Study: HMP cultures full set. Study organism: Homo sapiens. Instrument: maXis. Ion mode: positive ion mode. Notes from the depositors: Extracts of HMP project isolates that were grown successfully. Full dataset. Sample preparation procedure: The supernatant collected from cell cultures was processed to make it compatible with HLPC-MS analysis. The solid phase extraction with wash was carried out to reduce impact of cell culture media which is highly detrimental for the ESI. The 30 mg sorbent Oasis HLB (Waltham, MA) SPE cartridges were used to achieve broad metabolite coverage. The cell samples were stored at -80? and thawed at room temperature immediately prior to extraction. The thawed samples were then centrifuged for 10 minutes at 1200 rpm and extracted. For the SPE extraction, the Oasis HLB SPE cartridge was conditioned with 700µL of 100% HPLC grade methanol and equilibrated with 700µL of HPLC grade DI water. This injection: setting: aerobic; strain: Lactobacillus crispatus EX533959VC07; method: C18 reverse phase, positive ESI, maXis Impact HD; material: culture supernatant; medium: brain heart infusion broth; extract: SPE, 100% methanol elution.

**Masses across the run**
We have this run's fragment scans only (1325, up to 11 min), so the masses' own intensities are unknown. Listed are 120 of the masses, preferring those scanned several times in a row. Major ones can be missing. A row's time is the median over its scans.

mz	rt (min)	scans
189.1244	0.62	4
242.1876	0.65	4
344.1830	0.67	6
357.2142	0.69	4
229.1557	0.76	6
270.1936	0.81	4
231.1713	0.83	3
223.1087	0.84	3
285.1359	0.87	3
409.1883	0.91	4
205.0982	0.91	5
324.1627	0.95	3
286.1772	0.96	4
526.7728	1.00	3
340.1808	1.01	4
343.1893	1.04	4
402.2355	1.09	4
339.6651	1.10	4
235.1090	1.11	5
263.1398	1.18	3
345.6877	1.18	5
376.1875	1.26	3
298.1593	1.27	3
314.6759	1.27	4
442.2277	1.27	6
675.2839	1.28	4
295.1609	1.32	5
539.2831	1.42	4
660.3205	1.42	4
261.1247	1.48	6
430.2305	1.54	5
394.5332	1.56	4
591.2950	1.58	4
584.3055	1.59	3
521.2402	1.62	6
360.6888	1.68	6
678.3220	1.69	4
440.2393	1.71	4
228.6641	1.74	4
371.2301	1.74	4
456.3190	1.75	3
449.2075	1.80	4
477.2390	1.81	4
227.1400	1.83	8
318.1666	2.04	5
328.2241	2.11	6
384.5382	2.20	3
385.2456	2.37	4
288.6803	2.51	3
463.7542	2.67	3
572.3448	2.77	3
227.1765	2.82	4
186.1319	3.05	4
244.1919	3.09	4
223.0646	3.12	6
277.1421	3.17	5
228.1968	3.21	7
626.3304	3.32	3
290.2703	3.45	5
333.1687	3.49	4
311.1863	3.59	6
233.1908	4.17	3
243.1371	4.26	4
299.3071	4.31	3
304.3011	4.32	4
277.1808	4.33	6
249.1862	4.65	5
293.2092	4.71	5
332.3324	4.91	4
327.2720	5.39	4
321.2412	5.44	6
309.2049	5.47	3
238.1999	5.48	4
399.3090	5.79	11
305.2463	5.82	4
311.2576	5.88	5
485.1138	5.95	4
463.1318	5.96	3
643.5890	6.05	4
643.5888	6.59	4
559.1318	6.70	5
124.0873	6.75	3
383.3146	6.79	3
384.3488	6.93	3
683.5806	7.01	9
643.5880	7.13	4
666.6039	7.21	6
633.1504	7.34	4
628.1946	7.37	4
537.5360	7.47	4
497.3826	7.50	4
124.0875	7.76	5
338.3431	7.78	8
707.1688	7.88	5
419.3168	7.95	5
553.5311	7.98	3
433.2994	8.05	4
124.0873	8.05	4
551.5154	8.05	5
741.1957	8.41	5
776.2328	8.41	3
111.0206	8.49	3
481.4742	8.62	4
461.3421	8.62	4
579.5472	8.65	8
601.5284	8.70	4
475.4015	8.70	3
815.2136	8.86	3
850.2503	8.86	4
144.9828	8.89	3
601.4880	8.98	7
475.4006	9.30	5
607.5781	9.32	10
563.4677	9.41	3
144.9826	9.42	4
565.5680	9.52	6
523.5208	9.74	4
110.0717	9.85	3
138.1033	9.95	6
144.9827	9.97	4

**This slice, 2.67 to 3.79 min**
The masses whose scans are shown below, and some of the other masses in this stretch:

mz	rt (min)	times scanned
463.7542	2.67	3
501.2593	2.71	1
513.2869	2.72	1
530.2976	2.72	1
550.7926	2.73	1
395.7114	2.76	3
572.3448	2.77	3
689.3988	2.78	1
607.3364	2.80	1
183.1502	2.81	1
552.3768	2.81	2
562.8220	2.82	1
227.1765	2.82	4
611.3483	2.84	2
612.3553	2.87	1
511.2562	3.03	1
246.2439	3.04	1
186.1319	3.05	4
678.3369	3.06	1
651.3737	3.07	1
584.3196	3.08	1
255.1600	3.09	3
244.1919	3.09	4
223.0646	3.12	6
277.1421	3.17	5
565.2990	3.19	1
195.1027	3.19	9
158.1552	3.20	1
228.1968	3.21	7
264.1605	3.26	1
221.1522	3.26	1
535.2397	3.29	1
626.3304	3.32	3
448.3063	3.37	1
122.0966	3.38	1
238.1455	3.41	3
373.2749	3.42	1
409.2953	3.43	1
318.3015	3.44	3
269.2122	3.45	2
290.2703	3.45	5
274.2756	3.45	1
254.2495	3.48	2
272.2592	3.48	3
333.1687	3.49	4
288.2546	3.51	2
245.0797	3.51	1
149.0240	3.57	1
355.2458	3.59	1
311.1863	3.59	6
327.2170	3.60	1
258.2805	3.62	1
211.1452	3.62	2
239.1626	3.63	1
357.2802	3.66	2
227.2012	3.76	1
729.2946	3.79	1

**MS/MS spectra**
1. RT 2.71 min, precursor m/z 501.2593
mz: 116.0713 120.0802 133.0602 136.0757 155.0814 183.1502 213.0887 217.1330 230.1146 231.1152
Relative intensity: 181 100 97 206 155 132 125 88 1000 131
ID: By mass alone: 116.0713 C5H10NO2+. No formula scored well. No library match.

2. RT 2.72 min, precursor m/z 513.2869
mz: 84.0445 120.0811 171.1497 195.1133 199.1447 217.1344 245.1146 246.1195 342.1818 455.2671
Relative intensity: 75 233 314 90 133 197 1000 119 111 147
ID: By mass alone: 120.0811 C8H10N+, 84.0445 C4H6NO+. Commonly read as 120.0811 (phenylalanine immonium), though other structures fit. No formula scored well. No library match.

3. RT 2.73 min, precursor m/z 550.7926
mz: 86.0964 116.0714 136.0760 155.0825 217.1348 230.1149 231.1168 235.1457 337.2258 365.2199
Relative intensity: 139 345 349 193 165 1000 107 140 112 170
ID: By mass alone: 116.0714 C5H10NO2+, 86.0964 C5H12N+. No formula scored well. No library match.

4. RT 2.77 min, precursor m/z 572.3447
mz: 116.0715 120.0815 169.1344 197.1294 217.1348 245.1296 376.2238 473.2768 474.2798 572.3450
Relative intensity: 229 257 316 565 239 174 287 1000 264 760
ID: Fragment formulas: 473.2768 C25H37N4O5+, 376.2238 C20H30N3O4+, 217.1348 C13H17N2O+, 197.1294 C10H17N2O2+, 169.1344 C9H17N2O+, 120.0815 C8H10N+. [M+H]+ of C30H45N5O6; a weak lead is CC(C)CC(NC(=O)C(Cc1ccccc1)NC(=O)C1CCCN1C(=O)C1CCCN1C(=O)C(N)C(C)C)C(=O)O or something close to it. (p = 0.54)

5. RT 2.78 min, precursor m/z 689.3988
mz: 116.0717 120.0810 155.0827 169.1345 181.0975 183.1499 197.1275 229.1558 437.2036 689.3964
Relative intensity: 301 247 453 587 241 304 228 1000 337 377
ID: By mass alone: 120.0810 C8H10N+, 116.0717 C5H10NO2+. Commonly read as 120.0810 (phenylalanine immonium), though other structures fit. No formula scored well. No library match.

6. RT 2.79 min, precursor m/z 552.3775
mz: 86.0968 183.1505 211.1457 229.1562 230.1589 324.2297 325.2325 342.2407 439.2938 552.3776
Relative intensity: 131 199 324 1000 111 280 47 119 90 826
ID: Fragments: 342.2407 C17H32N3O4+, 324.2297 C17H30N3O3+, 229.1562 C11H21N2O3+, 211.1457 C11H19N2O2+, 183.1505 C10H19N2O+, 86.0968 C5H12N+. C28H50N5O6+; most likely C28H49N5O6 as [M+H]+. No structure assigned. (p = 0.98).
Candidates for C28H49N5O6 [M+H]+, with the chance of each:
  CC(C)CC(N)C(=O)N1CCCC1C(=O)NC(CC(C)C)C(=O)N1CCCC1C(=O)NC(CC(C)C)C(=O)O: 0.33
  CCC(C)C(N)C(=O)N1CCCC1C(=O)NC(C(=O)N1CCCC1C(=O)NC(C(=O)O)C(C)CC)C(C)CC (in silico): 0.10
  not listed: 0.57

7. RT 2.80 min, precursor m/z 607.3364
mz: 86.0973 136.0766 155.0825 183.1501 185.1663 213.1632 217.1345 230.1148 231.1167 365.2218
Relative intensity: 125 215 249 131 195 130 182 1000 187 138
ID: By mass alone: 86.0973 C5H12N+. No formula scored well. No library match.

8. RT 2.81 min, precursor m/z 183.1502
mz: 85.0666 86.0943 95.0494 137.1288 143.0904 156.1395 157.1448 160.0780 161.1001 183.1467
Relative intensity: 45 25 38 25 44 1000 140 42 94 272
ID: Neutral losses: HCN to 156.1395. C10H19N2O+; most likely C10H18N2O as [M+H]+. No structure assigned. This scan alone may not settle the call. (p = 0.88)

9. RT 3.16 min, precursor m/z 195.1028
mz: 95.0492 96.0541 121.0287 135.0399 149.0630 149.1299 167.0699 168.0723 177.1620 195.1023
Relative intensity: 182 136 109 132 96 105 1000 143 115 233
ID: Peaks explained: 167.0699 C9H11O3+, 95.0492 C6H7O+. C11H15O3+; most likely C11H14O3 as [M+H]+. No structure assigned. (p = 0.92).
Candidates for C11H14O3 [M+H]+, with the chance of each:
  Butyl paraben, CCCCOC(=O)c1ccc(O)cc1: 0.26
  4-ethoxy-3-propylcyclohexa-3,5-diene-1,2-dione, CCCC1=C(OCC)C=CC(=O)C1=O: 0.03
  not listed: 0.71

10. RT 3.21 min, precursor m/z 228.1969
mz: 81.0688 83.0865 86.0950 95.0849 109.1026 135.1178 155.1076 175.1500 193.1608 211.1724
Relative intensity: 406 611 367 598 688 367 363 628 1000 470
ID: Peaks explained: 193.1608 C13H21O+, 175.1500 C13H19+, 109.1026 C8H13+, 83.0865 C6H11+. Ion formula C13H26NO2+; adduct and structure open. (p = 0.99)

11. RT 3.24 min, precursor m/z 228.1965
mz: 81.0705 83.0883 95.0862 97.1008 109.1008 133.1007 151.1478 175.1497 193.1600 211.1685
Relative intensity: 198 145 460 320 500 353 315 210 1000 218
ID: Peaks explained: 193.1600 C13H21O+, 133.1007 C10H13+, 109.1008 C8H13+, 95.0862 C7H11+. C13H26NO2+; most likely C13H22O2 as [M+NH4]+. No structure assigned. (p = 0.72)

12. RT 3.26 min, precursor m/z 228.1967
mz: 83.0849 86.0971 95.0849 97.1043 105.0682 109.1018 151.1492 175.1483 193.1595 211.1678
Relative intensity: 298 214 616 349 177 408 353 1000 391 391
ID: Fragment formulas: 175.1483 C13H19+, 109.1018 C8H13+, 95.0849 C7H11+. Ion formula C13H26NO2+; adduct and structure open. (p = 0.99)

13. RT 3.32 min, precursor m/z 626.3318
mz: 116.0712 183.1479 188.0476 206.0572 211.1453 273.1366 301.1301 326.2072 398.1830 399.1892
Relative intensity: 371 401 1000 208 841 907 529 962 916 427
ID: Assigned product ions: 398.1830 C20H24N5O4+, 326.2072 C16H28N3O4+. C31H44N7O7+; most likely C31H43N7O7 as [M+H]+. No structure assigned. (p = 0.91)

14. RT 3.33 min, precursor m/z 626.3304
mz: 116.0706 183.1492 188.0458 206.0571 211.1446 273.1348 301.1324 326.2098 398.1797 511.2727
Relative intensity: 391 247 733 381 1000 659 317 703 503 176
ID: Peaks explained: 398.1797 C15H24N7O6+, 211.1446 C11H19N2O2+, 188.0458 C9H6N3O2+. C31H44N7O7+; most likely C31H43N7O7 as [M+H]+. No structure assigned. (p = 0.93)

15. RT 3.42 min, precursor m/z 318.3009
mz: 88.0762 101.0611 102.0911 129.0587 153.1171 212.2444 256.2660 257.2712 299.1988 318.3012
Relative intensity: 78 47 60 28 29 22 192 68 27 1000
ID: Fragment formulas: 256.2660 C16H34NO+, 88.0762 C4H10NO+. Tentative composition C18H40NO3+. (p = 0.86)

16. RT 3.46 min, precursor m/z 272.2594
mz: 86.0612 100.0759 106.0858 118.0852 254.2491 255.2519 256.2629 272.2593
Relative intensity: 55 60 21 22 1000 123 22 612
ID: Peaks explained: 254.2491 C16H32NO+, 100.0759 C5H10NO+, 86.0612 C4H8NO+. C16H34NO2+; most likely C16H33NO2 as [M+H]+. No structure assigned. (p = 0.81).
Candidates for C16H33NO2 [M+H]+, with the chance of each:
  CCCCCCCCCCCCN1CCOC(O)C1 (in silico): 0.11
  not listed: 0.89

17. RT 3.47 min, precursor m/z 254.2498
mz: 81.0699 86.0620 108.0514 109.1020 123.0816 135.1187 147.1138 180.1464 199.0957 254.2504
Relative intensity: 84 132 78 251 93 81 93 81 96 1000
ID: Fragment formulas: 123.0816 C8H11O+, 109.1020 C8H13+, 81.0699 C6H9+. Tentative composition C16H32NO+.

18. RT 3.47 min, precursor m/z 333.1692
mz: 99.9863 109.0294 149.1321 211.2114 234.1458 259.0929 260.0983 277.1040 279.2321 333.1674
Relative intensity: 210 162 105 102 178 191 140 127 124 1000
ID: Tentative composition C17H26NaO5+. This ion alone may not settle the call.

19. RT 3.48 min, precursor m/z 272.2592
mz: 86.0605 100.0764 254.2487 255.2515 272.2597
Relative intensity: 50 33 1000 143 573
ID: Peaks explained: 254.2487 C16H32NO+, 86.0605 C4H8NO+. C16H34NO2+; most likely C16H33NO2 as [M+H]+. No structure assigned. (p = 0.81).
Candidates for C16H33NO2 [M+H]+, with the chance of each:
  CCCCCCCCCCCCN1CCOC(O)C1 (in silico): 0.11
  not listed: 0.89

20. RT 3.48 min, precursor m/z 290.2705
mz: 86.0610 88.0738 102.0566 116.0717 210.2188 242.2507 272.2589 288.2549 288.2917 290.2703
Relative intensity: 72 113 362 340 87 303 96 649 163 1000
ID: Neutral losses: H2O to 272.2589. Fragments: 272.2589 C16H34NO2+, 116.0717 C5H10NO2+, 86.0610 C4H8NO+. Tentative composition C16H36NO3+.

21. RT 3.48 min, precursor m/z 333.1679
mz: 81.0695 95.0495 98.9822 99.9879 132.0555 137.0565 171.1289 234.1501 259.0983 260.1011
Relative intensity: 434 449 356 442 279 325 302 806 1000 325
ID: By mass alone: 132.0555 C7H6N3+. No formula scored well. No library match.

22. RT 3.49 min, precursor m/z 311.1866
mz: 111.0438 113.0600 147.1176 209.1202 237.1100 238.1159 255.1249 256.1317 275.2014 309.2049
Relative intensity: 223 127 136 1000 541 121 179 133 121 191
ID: Neutral losses: C4H8 to 255.1249. Tentative composition C17H27O5+. This scan alone may not settle the call. Some main peaks are unassigned, so the spectrum may be mixed.

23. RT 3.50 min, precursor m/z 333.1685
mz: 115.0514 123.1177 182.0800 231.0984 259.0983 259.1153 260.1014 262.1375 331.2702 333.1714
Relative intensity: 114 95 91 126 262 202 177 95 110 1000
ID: By mass alone: 123.1177 C9H15+. No formula scored well. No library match.

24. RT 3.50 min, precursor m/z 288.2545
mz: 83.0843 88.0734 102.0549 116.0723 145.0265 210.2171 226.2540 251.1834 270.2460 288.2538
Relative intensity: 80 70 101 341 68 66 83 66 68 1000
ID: Tentative composition C16H34NO3+. This scan alone may not settle the call.

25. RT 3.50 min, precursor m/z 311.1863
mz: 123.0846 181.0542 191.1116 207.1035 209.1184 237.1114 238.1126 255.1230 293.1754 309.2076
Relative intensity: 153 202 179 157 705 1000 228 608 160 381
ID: Neutral losses: H2O to 293.1754, C4H8 to 255.1230. Fragments: 255.1230 C13H19O5+, 237.1114 C13H17O4+, 209.1184 C12H17O3+. Tentative composition C17H27O5+. (p = 0.84)

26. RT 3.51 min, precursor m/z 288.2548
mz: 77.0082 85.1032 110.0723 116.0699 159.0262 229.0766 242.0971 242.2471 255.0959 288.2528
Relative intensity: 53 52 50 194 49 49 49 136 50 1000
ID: Assigned ions: 242.2471 C15H32NO+, 116.0699 C5H10NO2+. Tentative composition C16H34NO3+.

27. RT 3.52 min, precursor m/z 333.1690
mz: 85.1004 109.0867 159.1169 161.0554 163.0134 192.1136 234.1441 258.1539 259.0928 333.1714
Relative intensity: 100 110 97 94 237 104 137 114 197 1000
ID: By mass alone: 159.1169 C12H15+, 85.1004 C6H13+. No formula scored well. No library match.

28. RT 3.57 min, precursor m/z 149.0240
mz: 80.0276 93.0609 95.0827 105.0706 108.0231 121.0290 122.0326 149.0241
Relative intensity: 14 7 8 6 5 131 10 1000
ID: Ion formula C8H5O3+; adduct and structure open. (p = 0.92)

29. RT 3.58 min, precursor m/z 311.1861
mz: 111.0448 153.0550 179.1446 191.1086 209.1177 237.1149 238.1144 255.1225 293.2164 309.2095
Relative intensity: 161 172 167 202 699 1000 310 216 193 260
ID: Neutral losses: C4H8 to 255.1225, C5H8O4 to 179.1446. Tentative composition C17H27O5+. Some main peaks are unassigned, so the spectrum may be mixed.

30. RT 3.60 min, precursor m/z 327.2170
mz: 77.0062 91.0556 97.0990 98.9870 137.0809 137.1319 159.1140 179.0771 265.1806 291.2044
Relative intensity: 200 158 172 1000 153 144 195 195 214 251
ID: By mass alone: 91.0556 C7H7+. Commonly read as 91.0556 (benzyl or tropylium), though other structures fit. No formula scored well. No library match.

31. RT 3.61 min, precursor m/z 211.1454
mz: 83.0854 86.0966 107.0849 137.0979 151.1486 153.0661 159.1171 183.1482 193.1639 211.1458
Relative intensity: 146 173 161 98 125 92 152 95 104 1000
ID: [M+H]+ of C11H18N2O2; a weak lead is Cyclo(proline-leucine), CC(C)CC1NC(=O)C2CCCN2C1=O or something close to it.

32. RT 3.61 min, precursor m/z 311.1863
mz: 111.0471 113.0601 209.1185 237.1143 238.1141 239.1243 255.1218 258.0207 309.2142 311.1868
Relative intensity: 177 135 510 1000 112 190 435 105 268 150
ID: Neutral losses: C4H8 to 255.1218. Tentative composition C17H27O5+. (p = 0.68)

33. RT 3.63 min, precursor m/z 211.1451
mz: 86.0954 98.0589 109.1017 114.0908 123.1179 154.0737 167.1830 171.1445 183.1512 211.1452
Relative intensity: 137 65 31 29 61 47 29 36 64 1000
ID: Ion formula C11H19N2O2+; adduct and structure open. This scan alone may not settle the call.

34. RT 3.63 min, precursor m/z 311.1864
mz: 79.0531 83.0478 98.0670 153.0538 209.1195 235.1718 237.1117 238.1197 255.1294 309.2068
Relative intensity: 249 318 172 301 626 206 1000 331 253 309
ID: Tentative composition C17H27O5+. This scan alone may not settle the call.

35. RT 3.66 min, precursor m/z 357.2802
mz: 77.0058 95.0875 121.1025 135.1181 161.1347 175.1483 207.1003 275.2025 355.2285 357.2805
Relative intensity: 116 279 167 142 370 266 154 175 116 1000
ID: Peaks explained: 275.2025 C18H27O2+, 175.1483 C13H19+, 135.1181 C10H15+, 121.1025 C9H13+. Tentative composition C24H37O2+.

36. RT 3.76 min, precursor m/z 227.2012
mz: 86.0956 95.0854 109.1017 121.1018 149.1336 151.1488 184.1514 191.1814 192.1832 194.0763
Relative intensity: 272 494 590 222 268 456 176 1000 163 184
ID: By mass alone: 151.1488 C11H19+, 109.1017 C8H13+, 95.0854 C7H11+. No formula scored well. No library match.

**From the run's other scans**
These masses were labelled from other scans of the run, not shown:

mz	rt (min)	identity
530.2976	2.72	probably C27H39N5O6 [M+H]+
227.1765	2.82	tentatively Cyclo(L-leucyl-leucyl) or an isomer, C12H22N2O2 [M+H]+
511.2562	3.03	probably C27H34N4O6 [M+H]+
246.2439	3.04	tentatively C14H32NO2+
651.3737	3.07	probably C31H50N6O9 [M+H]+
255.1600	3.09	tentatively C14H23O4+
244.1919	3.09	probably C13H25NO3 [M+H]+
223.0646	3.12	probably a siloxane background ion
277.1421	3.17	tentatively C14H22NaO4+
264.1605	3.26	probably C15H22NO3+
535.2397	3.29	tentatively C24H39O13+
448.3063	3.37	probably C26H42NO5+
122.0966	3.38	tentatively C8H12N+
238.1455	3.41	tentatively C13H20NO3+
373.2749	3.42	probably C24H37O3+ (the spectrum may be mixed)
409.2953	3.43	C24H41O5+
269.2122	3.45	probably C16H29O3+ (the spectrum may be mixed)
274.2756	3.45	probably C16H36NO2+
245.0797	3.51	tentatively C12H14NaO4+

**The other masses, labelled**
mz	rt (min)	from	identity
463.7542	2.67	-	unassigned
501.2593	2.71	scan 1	unassigned
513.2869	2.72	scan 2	unassigned
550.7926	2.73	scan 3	unassigned
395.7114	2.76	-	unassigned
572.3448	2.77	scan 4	tentatively CC(C)CC(NC(=O)C(Cc1ccccc1)NC(=O)C1CCCN1C(=O)C1CCCN1C(=O)C(N)C(C)C)C(=O)O or an isomer, C30H45N5O6 [M+H]+
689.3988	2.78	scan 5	unassigned
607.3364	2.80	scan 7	unassigned
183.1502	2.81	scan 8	probably C10H18N2O [M+H]+
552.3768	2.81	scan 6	probably C28H49N5O6 [M+H]+
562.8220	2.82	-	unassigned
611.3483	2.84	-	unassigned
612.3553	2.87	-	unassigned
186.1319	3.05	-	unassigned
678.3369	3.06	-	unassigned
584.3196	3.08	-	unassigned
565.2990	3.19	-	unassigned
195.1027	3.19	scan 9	probably C11H14O3 [M+H]+
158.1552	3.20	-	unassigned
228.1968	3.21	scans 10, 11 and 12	probably C13H22O2 [M+NH4]+
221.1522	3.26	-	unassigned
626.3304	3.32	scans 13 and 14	probably C31H43N7O7 [M+H]+
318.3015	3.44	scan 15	tentatively C18H40NO3+
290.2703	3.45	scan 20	tentatively C16H36NO3+
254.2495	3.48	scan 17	tentatively C16H32NO+
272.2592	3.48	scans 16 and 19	probably C16H33NO2 [M+H]+
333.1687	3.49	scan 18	tentatively C17H26NaO5+
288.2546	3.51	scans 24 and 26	tentatively C16H34NO3+
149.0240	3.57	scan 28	C8H5O3+
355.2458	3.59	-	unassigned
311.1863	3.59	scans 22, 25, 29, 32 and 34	tentatively C17H27O5+ (the spectrum may be mixed)
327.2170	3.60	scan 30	unassigned
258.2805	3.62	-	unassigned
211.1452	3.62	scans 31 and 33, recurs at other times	tentatively Cyclo(proline-leucine) or an isomer, C11H18N2O2 [M+H]+ (perhaps background, or a peak's tail)
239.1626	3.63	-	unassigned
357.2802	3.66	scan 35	tentatively C24H37O2+
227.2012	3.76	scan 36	unassigned
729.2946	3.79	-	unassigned